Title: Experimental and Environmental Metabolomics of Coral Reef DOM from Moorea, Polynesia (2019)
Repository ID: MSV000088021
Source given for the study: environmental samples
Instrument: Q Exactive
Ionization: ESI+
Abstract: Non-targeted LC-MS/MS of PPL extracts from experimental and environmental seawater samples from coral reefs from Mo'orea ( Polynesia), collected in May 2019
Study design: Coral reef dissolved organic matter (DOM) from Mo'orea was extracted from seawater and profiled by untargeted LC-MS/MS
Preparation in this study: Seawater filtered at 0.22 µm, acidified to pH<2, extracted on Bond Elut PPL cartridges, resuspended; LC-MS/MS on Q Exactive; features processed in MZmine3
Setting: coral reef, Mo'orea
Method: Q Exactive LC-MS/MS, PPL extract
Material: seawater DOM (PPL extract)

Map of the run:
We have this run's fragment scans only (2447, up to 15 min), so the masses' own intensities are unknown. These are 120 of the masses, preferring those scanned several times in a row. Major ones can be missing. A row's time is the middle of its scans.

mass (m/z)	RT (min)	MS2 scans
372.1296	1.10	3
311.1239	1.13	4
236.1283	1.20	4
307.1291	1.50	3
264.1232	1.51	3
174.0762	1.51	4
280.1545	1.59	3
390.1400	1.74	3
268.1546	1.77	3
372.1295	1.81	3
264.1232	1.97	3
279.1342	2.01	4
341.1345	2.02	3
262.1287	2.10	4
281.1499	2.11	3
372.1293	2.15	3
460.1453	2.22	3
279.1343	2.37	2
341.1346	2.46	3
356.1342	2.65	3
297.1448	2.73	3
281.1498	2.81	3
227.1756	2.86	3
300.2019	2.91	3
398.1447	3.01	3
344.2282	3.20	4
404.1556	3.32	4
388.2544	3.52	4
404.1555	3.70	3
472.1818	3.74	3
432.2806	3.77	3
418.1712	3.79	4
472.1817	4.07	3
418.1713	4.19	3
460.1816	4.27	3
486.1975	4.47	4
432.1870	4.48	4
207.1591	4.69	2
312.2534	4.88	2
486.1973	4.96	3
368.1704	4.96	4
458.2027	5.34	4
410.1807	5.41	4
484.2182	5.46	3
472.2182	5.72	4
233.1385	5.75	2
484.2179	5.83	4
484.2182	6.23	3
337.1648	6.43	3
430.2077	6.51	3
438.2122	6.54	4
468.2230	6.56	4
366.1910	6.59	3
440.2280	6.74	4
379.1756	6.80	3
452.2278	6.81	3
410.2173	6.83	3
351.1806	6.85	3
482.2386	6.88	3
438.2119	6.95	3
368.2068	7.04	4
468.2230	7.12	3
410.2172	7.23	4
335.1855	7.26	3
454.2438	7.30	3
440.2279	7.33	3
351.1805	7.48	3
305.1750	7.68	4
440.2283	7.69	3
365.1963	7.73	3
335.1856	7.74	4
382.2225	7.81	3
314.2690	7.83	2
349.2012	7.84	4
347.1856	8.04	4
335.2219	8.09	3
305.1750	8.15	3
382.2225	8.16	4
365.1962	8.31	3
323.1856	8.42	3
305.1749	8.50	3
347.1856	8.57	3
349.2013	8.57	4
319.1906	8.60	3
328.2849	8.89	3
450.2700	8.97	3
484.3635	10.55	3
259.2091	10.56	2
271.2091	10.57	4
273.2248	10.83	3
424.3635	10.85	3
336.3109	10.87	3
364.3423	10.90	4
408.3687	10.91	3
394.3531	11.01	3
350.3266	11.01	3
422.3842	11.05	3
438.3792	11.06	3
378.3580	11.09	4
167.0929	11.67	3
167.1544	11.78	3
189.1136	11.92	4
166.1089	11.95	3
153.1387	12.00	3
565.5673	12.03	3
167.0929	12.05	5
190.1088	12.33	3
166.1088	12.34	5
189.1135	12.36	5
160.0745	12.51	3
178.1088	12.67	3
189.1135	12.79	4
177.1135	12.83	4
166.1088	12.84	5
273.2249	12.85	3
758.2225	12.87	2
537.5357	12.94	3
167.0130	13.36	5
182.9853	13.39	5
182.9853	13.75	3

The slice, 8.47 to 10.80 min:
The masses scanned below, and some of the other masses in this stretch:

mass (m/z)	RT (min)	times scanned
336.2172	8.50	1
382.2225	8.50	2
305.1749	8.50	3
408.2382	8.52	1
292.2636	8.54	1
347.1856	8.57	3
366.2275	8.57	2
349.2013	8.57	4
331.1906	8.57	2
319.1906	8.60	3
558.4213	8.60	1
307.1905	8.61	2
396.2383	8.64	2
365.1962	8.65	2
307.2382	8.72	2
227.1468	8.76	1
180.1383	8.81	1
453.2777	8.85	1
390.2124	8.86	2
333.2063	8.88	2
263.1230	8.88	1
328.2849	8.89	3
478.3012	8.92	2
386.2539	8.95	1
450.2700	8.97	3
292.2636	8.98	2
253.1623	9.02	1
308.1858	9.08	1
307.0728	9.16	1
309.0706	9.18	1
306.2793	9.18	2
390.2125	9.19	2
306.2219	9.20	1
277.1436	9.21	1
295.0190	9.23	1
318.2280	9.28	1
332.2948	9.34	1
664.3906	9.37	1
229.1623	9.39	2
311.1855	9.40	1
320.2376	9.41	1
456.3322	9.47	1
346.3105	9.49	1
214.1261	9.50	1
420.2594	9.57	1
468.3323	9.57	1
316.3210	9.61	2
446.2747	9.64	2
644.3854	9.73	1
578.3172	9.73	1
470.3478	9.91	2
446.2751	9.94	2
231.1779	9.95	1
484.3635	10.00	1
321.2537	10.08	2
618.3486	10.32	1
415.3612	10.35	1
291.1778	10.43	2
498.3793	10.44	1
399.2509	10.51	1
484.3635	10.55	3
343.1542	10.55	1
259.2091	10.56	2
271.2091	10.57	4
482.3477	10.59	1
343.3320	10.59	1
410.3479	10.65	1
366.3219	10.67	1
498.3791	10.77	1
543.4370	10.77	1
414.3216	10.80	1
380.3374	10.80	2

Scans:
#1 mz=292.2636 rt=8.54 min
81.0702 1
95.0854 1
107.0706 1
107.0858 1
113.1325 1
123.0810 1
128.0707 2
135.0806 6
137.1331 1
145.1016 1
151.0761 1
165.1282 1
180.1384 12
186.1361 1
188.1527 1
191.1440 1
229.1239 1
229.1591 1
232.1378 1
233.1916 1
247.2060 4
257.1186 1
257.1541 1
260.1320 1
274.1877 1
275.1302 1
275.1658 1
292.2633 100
C19H34NO+; most likely C19H33NO as [M+H]+. No structure assigned. Estimated probability 0.76.
Fragment ions:
- 81.0702: C6H9+
- 95.0854: C7H11+
- 107.0858: C8H11+
- 113.1325: C8H17+
- 123.0810: C8H11O+
- 135.0806: C9H11O+
- 137.1331: C10H17+
- 145.1016: C11H13+
- 165.1282: C11H17O+
- 180.1384: C11H18NO+
- 191.1440: C13H19O+
- 247.2060: C17H27O+
- 292.2633: precursor

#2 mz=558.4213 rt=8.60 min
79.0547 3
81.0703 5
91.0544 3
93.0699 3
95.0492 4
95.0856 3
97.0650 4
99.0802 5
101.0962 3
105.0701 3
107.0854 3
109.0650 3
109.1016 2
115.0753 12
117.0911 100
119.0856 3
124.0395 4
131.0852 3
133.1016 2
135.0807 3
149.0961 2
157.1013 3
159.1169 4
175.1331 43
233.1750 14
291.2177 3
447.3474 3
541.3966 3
Tentatively PPG (9), CC(O)COC(C)COC(C)COC(C)COC(C)COC(C)COC(C)COC(C)COC(C)CO (C27H56O10, [M+NH4]+). Estimated probability 0.65. Class: Organooxygen compounds.
Chance of each structure for C27H56O10 [M+NH4]+:
- PPG (9), CC(O)COC(C)COC(C)COC(C)COC(C)COC(C)COC(C)COC(C)COC(C)CO, p=65%
- not listed, p=35%
Fragment ions:
- 81.0703: C6H9+
- 95.0492: C6H7O+
- 97.0650: C6H9O+
- 99.0802: C6H11O+
- 115.0753: C6H11O2+
- 117.0911: C6H13O2+
- 159.1169: C12H15+
- 175.1331: C9H19O3+
- 233.1750: C12H25O4+

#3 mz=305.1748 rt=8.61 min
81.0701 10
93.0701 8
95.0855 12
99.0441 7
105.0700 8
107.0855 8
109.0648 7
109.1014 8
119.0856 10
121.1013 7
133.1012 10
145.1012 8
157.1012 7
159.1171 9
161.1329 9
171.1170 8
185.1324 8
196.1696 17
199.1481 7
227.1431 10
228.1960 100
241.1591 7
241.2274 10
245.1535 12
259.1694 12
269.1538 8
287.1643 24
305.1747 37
Ion formula C18H25O4+; adduct and structure open.

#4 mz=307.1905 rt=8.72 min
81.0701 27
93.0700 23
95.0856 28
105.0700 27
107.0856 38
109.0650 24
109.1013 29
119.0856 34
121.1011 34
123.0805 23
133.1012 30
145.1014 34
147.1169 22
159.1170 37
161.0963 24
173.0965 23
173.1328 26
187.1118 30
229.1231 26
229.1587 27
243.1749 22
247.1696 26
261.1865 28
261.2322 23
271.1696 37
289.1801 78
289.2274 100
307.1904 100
Ion formula C18H27O4+; adduct and structure open. Estimated probability 1.00.
Fragment ions:
- 81.0701: C6H9+
- 93.0700: C7H9+
- 95.0856: C7H11+
- 105.0700: C8H9+
- 107.0856: C8H11+
- 109.0650: C7H9O+
- 109.1013: C8H13+
- 119.0856: C9H11+
- 121.1011: C9H13+
- 123.0805: C8H11O+
- 133.1012: C10H13+
- 145.1014: C11H13+
- 147.1169: C11H15+
- 159.1170: C12H15+
- 161.0963: C11H13O+
- 173.0965: C12H13O+
- 173.1328: C13H17+
- 187.1118: C13H15O+
- 229.1231: C15H17O2+
- 229.1587: C16H21O+
- 243.1749: C17H23O+
- 247.1696: C16H23O2+
- 271.1696: C18H23O2+
- 289.1801: C18H25O3+
- 307.1904: precursor

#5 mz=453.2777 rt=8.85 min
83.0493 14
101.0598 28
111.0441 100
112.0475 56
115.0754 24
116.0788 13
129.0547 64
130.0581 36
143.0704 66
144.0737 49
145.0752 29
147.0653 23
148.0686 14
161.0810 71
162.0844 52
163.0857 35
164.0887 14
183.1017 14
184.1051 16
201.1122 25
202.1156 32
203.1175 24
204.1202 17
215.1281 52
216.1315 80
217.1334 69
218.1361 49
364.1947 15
Fragments with one fitting formula: 161.0810 C7H13O4+, 147.0653 C6H11O4+, 143.0704 C7H11O3+, 129.0547 C6H9O3+, 115.0754 C6H11O2+, 111.0441 C6H7O2+, 101.0598 C5H9O2+, 83.0493 C5H7O+.

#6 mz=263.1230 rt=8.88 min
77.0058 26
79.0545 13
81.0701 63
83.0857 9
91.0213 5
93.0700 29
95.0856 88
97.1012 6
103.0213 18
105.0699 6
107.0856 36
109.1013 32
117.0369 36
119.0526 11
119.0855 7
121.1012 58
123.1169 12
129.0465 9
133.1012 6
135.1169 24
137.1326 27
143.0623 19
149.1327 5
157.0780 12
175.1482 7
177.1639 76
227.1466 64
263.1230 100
Best ion formula, uncertain: C13H24ClOS+. Estimated probability 0.53.
Fragment ions:
- 77.0058: C2H5OS+
- 79.0545: C6H7+
- 81.0701: C6H9+
- 83.0857: C6H11+
- 91.0213: C3H7OS+
- 93.0700: C7H9+
- 95.0856: C7H11+
- 97.1012: C7H13+
- 103.0213: C4H7OS+
- 105.0699: C8H9+
- 107.0856: C8H11+
- 109.1013: C8H13+
- 117.0369: C5H9OS+
- 119.0526: C5H11OS+
- 119.0855: C9H11+
- 121.1012: C9H13+
- 123.1169: C9H15+
- 129.0465: C7H10Cl+
- 133.1012: C10H13+
- 135.1169: C10H15+
- 137.1326: C10H17+
- 143.0623: C8H12Cl+
- 149.1327: C11H17+
- 157.0780: C9H14Cl+
- 175.1482: C13H19+
- 177.1639: C13H21+
- 227.1466: C13H23OS+
- 263.1230: precursor

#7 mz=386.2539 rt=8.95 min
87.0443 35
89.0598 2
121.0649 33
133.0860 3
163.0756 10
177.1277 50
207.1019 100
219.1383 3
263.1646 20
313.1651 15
[M+NH4]+ of C20H32O6, probably Cc1cc(CCC(=O)OCCOCCOCCO)cc(C(C)(C)C)c1O. Estimated probability 0.79. Class: Benzene and substituted derivatives.
Chance of each structure for C20H32O6 [M+NH4]+:
- Cc1cc(CCC(=O)OCCOCCOCCO)cc(C(C)(C)C)c1O, p=79%
- not listed, p=21%
Fragment ions:
- 87.0443: C4H7O2+
- 121.0649: C8H9O+
- 163.0756: C10H11O2+
- 177.1277: C12H17O+ (piece *Cc1cc(C)c(O)c(C(C)(C)C)c1)
- 207.1019: C12H15O3+
- 313.1651: C16H25O6+ (piece *c1cc(CCC(=O)OCCOCCOCCO)cc(C)c1O)

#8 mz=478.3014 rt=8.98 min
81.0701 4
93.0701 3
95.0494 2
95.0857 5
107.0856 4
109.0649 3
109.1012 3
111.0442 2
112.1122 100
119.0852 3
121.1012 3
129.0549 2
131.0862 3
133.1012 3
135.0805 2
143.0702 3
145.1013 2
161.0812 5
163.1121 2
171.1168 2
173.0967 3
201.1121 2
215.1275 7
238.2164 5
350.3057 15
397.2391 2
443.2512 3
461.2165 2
Best ion formula, uncertain: C23H44NO9+. Estimated probability 0.90.
Fragment ions:
- 95.0857: C7H11+
- 107.0856: C8H11+
- 161.0812: C7H13O4+
- 215.1275: C11H19O4+
- 238.2164: C15H28NO+

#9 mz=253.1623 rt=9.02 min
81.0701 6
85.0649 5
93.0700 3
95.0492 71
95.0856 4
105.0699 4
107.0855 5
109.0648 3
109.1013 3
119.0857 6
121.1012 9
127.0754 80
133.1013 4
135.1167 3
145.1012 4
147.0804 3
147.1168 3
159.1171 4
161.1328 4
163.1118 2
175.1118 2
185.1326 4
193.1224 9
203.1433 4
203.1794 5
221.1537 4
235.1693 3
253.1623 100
Fragments with one fitting formula: 161.1328 C12H17+, 121.1012 C9H13+, 119.0857 C9H11+, 107.0855 C8H11+, 95.0856 C7H11+, 95.0492 C6H7O+, 85.0649 C5H9O+, 81.0701 C6H9+.

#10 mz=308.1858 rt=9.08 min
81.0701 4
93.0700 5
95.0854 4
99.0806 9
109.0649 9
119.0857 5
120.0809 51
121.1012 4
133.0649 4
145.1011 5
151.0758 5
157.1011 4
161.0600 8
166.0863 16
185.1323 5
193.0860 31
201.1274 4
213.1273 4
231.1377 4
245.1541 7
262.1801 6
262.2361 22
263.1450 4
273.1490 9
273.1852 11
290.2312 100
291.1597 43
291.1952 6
Ion formula C17H26NO4+; adduct and structure open. Estimated probability 0.99.
Fragment ions:
- 93.0700: C7H9+
- 95.0854: C7H11+
- 99.0806: C6H11O+
- 109.0649: C7H9O+
- 119.0857: C9H11+
- 145.1011: C11H13+
- 151.0758: C9H11O2+
- 161.0600: C10H9O2+
- 166.0863: C9H12NO2+
- 185.1323: C14H17+
- 193.0860: C11H13O3+
- 213.1273: C15H17O+
- 231.1377: C15H19O2+
- 245.1541: C16H21O2+
- 262.1801: C16H24NO2+
- 273.1490: C17H21O3+
- 291.1597: C17H23O4+

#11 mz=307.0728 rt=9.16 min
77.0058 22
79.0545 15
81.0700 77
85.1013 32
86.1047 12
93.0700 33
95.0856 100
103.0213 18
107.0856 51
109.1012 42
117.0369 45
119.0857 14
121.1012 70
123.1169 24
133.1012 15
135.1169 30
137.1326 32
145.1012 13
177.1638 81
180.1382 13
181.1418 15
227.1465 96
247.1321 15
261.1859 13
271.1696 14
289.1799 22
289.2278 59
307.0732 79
Fragments with one fitting formula: 145.1012 C11H13+, 133.1012 C10H13+, 121.1012 C9H13+, 119.0857 C9H11+, 109.1012 C8H13+, 107.0856 C8H11+, 95.0856 C7H11+, 93.0700 C7H9+, 85.1013 C6H13+, 81.0700 C6H9+, 79.0545 C6H7+.

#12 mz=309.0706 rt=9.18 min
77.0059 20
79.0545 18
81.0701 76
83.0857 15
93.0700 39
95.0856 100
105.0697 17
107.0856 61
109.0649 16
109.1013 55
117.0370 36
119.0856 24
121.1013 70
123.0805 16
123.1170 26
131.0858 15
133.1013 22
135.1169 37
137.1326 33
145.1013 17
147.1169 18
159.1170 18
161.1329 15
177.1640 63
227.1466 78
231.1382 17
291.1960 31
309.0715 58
Fragments with one fitting formula: 123.0805 C8H11O+, 109.0649 C7H9O+, 107.0856 C8H11+, 105.0697 C8H9+, 95.0856 C7H11+, 93.0700 C7H9+, 83.0857 C6H11+, 81.0701 C6H9+, 79.0545 C6H7+.

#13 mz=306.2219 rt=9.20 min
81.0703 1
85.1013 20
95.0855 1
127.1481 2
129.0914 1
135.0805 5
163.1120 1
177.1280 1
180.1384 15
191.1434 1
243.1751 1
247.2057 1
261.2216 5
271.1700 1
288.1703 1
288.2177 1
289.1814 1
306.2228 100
Fragments with one fitting formula: 127.1481 C9H19+, 85.1013 C6H13+.

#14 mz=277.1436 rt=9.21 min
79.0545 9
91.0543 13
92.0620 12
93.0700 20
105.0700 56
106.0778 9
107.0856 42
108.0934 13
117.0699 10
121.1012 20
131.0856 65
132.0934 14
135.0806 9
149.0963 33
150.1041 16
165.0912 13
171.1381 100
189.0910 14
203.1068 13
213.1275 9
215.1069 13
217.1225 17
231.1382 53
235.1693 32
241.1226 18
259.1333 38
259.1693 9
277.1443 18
Ion formula C16H21O4+; adduct and structure open. Estimated probability 1.00.
Fragment ions:
- 79.0545: C6H7+
- 91.0543: C7H7+
- 92.0620: C7H8+•
- 93.0700: C7H9+
- 105.0700: C8H9+
- 107.0856: C8H11+
- 117.0699: C9H9+
- 121.1012: C9H13+
- 131.0856: C10H11+
- 132.0934: C10H12+•
- 135.0806: C9H11O+
- 149.0963: C10H13O+
- 150.1041: C10H14O+•
- 165.0912: C10H13O2+
- 189.0910: C12H13O2+
- 203.1068: C13H15O2+
- 213.1275: C15H17O+
- 215.1069: C14H15O2+
- 217.1225: C14H17O2+
- 231.1382: C15H19O2+
- 241.1226: C16H17O2+
- 259.1333: C16H19O3+
- 277.1443: precursor

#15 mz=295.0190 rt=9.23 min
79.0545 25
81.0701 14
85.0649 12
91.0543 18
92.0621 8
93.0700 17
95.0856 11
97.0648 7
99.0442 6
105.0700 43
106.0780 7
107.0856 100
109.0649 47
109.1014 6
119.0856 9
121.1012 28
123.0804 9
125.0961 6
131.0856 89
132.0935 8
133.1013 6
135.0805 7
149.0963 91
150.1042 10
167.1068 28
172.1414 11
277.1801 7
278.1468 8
Fragments with one fitting formula: 93.0700 C7H9+, 91.0543 C7H7+, 85.0649 C5H9O+, 81.0701 C6H9+, 79.0545 C6H7+.

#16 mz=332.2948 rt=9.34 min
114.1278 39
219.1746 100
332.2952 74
Ion formula C22H38NO+; adduct and structure open. Estimated probability 1.00.
Fragment ions:
- 114.1278: C7H16N+
- 219.1746: C15H23O+
- 332.2952: precursor

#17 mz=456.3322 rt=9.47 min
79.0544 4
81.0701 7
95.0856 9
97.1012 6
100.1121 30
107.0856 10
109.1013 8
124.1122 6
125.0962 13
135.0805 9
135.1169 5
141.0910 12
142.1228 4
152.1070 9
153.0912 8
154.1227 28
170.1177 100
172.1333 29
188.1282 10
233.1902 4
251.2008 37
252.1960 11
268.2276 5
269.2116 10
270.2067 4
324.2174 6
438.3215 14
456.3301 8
Ion formula C25H46NO6+; adduct and structure open. Estimated probability 0.95.
Fragment ions:
- 81.0701: C6H9+
- 95.0856: C7H11+
- 97.1012: C7H13+
- 100.1121: C6H14N+
- 107.0856: C8H11+
- 109.1013: C8H13+
- 124.1122: C8H14N+
- 125.0962: C8H13O+
- 135.0805: C9H11O+
- 135.1169: C10H15+
- 141.0910: C8H13O2+
- 142.1228: C8H16NO+
- 152.1070: C9H14NO+
- 153.0912: C9H13O2+
- 154.1227: C9H16NO+
- 170.1177: C9H16NO2+
- 172.1333: C9H18NO2+
- 188.1282: C9H18NO3+
- 233.1902: C16H25O+
- 251.2008: C16H27O2+
- 252.1960: C15H26NO2+
- 268.2276: C16H30NO2+
- 269.2116: C16H29O3+
- 270.2067: C15H28NO3+
- 324.2174: C18H30NO4+
- 438.3215: C25H44NO5+
- 456.3301: precursor

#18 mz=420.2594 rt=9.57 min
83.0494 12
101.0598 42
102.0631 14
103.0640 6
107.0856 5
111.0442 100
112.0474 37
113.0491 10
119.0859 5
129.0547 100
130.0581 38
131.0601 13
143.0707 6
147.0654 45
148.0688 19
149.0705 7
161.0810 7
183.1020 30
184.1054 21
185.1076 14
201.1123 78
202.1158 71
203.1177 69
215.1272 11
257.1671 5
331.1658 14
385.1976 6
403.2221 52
C20H38NO8+; most likely C20H34O8 as [M+NH4]+. No structure assigned. Estimated probability 0.97. Class: Carboxylic acids and derivatives.
Fragment ions:
- 83.0494: C5H7O+
- 101.0598: C5H9O2+
- 107.0856: C8H11+
- 111.0442: C6H7O2+
- 119.0859: C9H11+
- 129.0547: C6H9O3+
- 143.0707: C7H11O3+
- 147.0654: C6H11O4+
- 161.0810: C7H13O4+
- 183.1020: C10H15O3+
- 201.1123: C10H17O4+
- 215.1272: C11H19O4+

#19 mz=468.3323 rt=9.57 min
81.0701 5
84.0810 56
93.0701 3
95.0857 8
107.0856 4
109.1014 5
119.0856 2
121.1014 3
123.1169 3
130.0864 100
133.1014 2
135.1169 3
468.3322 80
Best ion formula, uncertain: C26H46NO6+. Estimated probability 0.53.
Fragment ions:
- 81.0701: C6H9+
- 84.0810: C5H10N+
- 95.0857: C7H11+
- 109.1014: C8H13+
- 130.0864: C6H12NO2+
- 468.3322: precursor

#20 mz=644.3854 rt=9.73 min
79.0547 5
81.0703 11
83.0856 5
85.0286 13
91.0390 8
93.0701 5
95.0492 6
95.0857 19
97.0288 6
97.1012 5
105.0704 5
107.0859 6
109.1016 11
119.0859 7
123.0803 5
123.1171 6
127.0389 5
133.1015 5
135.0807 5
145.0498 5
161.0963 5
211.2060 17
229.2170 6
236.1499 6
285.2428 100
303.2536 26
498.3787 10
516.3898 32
Ion formula C29H58NO14+; adduct and structure open. Estimated probability 0.99. Class: Glycerolipids.
Fragment ions:
- 79.0547: C6H7+
- 81.0703: C6H9+
- 83.0856: C6H11+
- 85.0286: C4H5O2+
- 91.0390: C3H7O3+
- 93.0701: C7H9+
- 95.0492: C6H7O+
- 95.0857: C7H11+
- 97.0288: C5H5O2+
- 97.1012: C7H13+
- 105.0704: C8H9+
- 107.0859: C8H11+
- 109.1016: C8H13+
- 119.0859: C9H11+
- 123.0803: C8H11O+
- 123.1171: C9H15+
- 127.0389: C6H7O3+
- 133.1015: C10H13+
- 135.0807: C9H11O+
- 145.0498: C6H9O4+
- 161.0963: C11H13O+
- 211.2060: C14H27O+
- 229.2170: C14H29O2+
- 236.1499: C10H22NO5+
- 285.2428: C17H33O3+
- 303.2536: C17H35O4+
- 498.3787: C28H52NO6+

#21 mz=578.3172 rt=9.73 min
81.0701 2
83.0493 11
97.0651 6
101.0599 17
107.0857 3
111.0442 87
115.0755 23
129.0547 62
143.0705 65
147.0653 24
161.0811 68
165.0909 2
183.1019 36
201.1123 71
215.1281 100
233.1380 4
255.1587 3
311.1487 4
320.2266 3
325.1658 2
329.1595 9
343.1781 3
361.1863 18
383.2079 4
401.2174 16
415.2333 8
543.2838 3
C27H48NO12+; most likely C27H44O12 as [M+NH4]+. No structure assigned. Estimated probability 0.97. Class: Carboxylic acids and derivatives.
Chance of each structure for C27H44O12 [M+NH4]+:
- COC(=O)CCCCC(=O)OCCCCOC(=O)CCCCC(=O)OCCCCOC(=O)CCCCC(=O)O (in silico), p=15%
- not listed, p=85%
Fragment ions:
- 83.0493: C5H7O+
- 97.0651: C6H9O+
- 101.0599: C5H9O2+
- 111.0442: C6H7O2+
- 115.0755: C6H11O2+
- 129.0547: C6H9O3+
- 143.0705: C7H11O3+
- 147.0653: C6H11O4+
- 161.0811: C7H13O4+
- 183.1019: C10H15O3+
- 201.1123: C10H17O4+
- 215.1281: C11H19O4+
- 329.1595: C16H25O7+
- 361.1863: C17H29O8+
- 401.2174: C20H33O8+
- 415.2333: C21H35O8+

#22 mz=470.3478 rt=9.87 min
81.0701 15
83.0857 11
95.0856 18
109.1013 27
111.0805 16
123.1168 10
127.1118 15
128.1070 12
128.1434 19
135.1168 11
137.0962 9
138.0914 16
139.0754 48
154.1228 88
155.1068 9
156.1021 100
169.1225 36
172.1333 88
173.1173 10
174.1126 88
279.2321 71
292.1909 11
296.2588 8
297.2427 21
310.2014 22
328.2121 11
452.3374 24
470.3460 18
C26H48NO6+; most likely C26H47NO6 as [M+H]+. No structure assigned. Estimated probability 0.85.
Fragment ions:
- 81.0701: C6H9+
- 83.0857: C6H11+
- 95.0856: C7H11+
- 109.1013: C8H13+
- 111.0805: C7H11O+
- 123.1168: C9H15+
- 127.1118: C8H15O+
- 128.1070: C7H14NO+
- 128.1434: C8H18N+
- 135.1168: C10H15+
- 137.0962: C9H13O+
- 138.0914: C8H12NO+
- 139.0754: C8H11O2+
- 154.1228: C9H16NO+
- 155.1068: C9H15O2+
- 156.1021: C8H14NO2+
- 169.1225: C10H17O2+
- 172.1333: C9H18NO2+
- 173.1173: C9H17O3+
- 174.1126: C8H16NO3+
- 279.2321: C18H31O2+
- 296.2588: C18H34NO2+
- 297.2427: C18H33O3+
- 310.2014: C17H28NO4+
- 328.2121: C17H30NO5+
- 452.3374: C26H46NO5+
- 470.3460: precursor

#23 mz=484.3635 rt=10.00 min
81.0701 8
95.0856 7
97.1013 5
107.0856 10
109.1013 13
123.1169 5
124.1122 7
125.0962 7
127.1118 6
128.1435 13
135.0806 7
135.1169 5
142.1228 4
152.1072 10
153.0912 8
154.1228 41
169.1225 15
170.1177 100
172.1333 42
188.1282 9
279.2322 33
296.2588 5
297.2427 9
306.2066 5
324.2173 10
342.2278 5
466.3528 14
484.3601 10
C27H50NO6+; most likely C27H49NO6 as [M+H]+. No structure assigned. Estimated probability 0.87.
Fragment ions:
- 81.0701: C6H9+
- 95.0856: C7H11+
- 97.1013: C7H13+
- 107.0856: C8H11+
- 109.1013: C8H13+
- 123.1169: C9H15+
- 124.1122: C8H14N+
- 125.0962: C8H13O+
- 127.1118: C8H15O+
- 128.1435: C8H18N+
- 135.0806: C9H11O+
- 135.1169: C10H15+
- 142.1228: C8H16NO+
- 152.1072: C9H14NO+
- 153.0912: C9H13O2+
- 154.1228: C9H16NO+
- 169.1225: C10H17O2+
- 170.1177: C9H16NO2+
- 172.1333: C9H18NO2+
- 188.1282: C9H18NO3+
- 279.2322: C18H31O2+
- 296.2588: C18H34NO2+
- 297.2427: C18H33O3+
- 324.2173: C18H30NO4+
- 342.2278: C18H32NO5+
- 466.3528: C27H48NO5+
- 484.3601: precursor

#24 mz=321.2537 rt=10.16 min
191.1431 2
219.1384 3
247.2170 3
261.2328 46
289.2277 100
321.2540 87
Ion formula C19H33N2O2+; adduct and structure open. Estimated probability 1.00.
Fragment ions:
- 261.2328: C17H29N2+
- 289.2277: C18H29N2O+
- 321.2540: precursor

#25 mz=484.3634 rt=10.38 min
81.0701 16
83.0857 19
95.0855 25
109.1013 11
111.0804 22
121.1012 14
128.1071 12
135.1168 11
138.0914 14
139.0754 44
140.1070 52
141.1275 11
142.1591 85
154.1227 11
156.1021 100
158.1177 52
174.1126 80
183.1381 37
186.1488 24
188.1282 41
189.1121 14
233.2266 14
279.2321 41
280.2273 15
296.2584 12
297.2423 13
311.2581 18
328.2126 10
C27H50NO6+; most likely C27H49NO6 as [M+H]+. No structure assigned. Estimated probability 0.85.
Fragment ions:
- 81.0701: C6H9+
- 83.0857: C6H11+
- 95.0855: C7H11+
- 109.1013: C8H13+
- 111.0804: C7H11O+
- 121.1012: C9H13+
- 128.1071: C7H14NO+
- 135.1168: C10H15+
- 138.0914: C8H12NO+
- 139.0754: C8H11O2+
- 140.1070: C8H14NO+
- 141.1275: C9H17O+
- 142.1591: C9H20N+
- 154.1227: C9H16NO+
- 156.1021: C8H14NO2+
- 158.1177: C8H16NO2+
- 174.1126: C8H16NO3+
- 183.1381: C11H19O2+
- 186.1488: C10H20NO2+
- 188.1282: C9H18NO3+
- 189.1121: C9H17O4+
- 233.2266: C17H29+
- 279.2321: C18H31O2+
- 280.2273: C17H30NO2+
- 296.2584: C18H34NO2+
- 297.2423: C18H33O3+
- 311.2581: C19H35O3+
- 328.2126: C17H30NO5+

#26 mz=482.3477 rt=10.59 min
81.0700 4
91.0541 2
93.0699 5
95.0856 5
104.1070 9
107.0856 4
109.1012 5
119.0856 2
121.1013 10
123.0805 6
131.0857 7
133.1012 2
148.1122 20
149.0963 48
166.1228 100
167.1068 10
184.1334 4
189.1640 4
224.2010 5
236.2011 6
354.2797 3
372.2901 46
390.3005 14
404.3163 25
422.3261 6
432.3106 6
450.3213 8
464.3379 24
Ion formula C27H48NO6+; adduct and structure open. Estimated probability 0.97.
Fragment ions:
- 81.0700: C6H9+
- 93.0699: C7H9+
- 95.0856: C7H11+
- 104.1070: C5H14NO+
- 107.0856: C8H11+
- 109.1012: C8H13+
- 121.1013: C9H13+
- 123.0805: C8H11O+
- 131.0857: C10H11+
- 148.1122: C10H14N+
- 149.0963: C10H13O+
- 166.1228: C10H16NO+
- 167.1068: C10H15O2+
- 224.2010: C14H26NO+
- 236.2011: C15H26NO+
- 372.2901: C24H38NO2+
- 390.3005: C24H40NO3+
- 404.3163: C25H42NO3+
- 422.3261: C25H44NO4+
- 432.3106: C26H42NO4+
- 450.3213: C26H44NO5+
- 464.3379: C27H46NO5+

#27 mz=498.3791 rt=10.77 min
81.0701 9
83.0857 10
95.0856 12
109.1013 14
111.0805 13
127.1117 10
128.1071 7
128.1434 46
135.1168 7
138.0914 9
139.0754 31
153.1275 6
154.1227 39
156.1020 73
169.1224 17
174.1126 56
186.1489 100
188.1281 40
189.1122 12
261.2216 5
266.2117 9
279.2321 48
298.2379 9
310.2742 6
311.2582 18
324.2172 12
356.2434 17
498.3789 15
Ion formula C28H52NO6+; adduct and structure open. Estimated probability 0.99. Class: Fatty Acyls.
Fragment ions:
- 81.0701: C6H9+
- 83.0857: C6H11+
- 95.0856: C7H11+
- 109.1013: C8H13+
- 111.0805: C7H11O+
- 127.1117: C8H15O+
- 128.1071: C7H14NO+
- 128.1434: C8H18N+
- 135.1168: C10H15+
- 138.0914: C8H12NO+
- 139.0754: C8H11O2+
- 153.1275: C10H17O+
- 154.1227: C9H16NO+
- 156.1020: C8H14NO2+
- 169.1224: C10H17O2+
- 174.1126: C8H16NO3+
- 186.1489: C10H20NO2+
- 188.1281: C9H18NO3+
- 189.1122: C9H17O4+
- 261.2216: C18H29O+
- 266.2117: C16H28NO2+
- 279.2321: C18H31O2+
- 298.2379: C17H32NO3+
- 310.2742: C19H36NO2+
- 311.2582: C19H35O3+
- 324.2172: C18H30NO4+
- 356.2434: C19H34NO5+
- 498.3789: precursor

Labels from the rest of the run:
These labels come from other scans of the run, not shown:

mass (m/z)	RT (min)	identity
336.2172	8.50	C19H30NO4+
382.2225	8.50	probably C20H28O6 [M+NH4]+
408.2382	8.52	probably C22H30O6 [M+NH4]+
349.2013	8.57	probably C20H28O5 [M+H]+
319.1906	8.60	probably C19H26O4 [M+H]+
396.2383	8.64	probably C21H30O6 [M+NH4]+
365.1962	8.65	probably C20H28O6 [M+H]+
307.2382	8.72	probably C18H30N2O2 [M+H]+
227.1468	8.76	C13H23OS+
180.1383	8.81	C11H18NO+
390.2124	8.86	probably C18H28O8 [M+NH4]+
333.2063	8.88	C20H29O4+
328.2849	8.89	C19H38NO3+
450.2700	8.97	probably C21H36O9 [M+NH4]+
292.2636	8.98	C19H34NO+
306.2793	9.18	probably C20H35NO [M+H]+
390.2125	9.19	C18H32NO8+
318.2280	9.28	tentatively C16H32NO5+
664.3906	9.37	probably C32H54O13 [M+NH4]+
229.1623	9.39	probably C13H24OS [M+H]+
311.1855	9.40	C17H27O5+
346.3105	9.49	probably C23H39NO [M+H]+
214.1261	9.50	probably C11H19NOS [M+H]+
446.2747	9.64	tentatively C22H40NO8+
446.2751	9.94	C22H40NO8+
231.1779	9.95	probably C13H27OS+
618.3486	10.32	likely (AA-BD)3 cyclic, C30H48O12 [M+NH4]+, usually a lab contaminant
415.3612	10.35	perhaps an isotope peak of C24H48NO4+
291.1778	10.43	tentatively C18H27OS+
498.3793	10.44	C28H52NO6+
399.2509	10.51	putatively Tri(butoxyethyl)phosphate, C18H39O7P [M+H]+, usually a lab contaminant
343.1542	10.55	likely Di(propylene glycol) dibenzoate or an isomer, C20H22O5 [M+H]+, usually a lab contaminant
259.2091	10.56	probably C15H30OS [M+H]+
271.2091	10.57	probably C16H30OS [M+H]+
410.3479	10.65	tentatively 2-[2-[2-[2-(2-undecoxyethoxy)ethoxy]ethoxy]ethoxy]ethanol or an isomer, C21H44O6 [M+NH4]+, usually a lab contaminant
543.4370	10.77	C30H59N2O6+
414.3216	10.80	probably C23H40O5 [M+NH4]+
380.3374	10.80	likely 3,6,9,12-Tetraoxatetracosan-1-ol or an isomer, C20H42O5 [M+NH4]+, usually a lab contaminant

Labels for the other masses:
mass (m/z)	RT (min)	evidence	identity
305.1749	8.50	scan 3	probably C18H25O4+
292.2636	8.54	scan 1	probably C19H33NO [M+H]+
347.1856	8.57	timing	probably [M+H-H2O]+ of the molecule that gives 382.2225 (C20H28O6)
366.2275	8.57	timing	probably [M+NH4]+ of the molecule that gives 349.2013 (C20H28O5)
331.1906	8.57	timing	probably [M+H-H2O]+ of the molecule that gives 349.2013 (C20H28O5)
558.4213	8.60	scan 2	tentatively PPG (9), C27H56O10 [M+NH4]+, usually a lab contaminant
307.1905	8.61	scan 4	C18H27O4+
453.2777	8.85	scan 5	not assigned
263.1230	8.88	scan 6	tentatively C13H24ClOS+
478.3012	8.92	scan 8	tentatively C23H44NO9+
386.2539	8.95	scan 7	likely Cc1cc(CCC(=O)OCCOCCOCCO)cc(C(C)(C)C)c1O, C20H32O6 [M+NH4]+, usually a lab contaminant
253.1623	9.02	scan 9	not assigned
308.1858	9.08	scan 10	C17H26NO4+
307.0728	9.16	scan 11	not assigned
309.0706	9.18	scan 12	not assigned
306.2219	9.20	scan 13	not assigned
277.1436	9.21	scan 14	C16H21O4+
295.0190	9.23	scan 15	not assigned
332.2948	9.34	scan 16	C22H38NO+
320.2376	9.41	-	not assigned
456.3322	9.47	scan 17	C25H46NO6+
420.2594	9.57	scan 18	probably C20H34O8 [M+NH4]+
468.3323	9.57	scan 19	tentatively C26H46NO6+
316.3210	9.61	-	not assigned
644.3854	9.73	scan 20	C29H58NO14+
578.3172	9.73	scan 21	probably C27H44O12 [M+NH4]+
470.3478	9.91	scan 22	probably C26H47NO6 [M+H]+
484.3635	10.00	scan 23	probably C27H49NO6 [M+H]+
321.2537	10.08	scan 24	C19H33N2O2+
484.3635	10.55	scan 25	probably C27H49NO6 [M+H]+
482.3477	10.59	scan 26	C27H48NO6+
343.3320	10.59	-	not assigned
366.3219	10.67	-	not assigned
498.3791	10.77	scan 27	C28H52NO6+

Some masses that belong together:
- At 8.50 min, 2 masses probably come from one molecule, C20H28O6: 382.2225 [M+NH4]+ and 347.1856 [M+H-H2O]+.
- At 8.57 min, 3 masses probably come from one molecule, C20H28O5: 349.2013 [M+H]+, 366.2275 [M+NH4]+ and 331.1906 [M+H-H2O]+.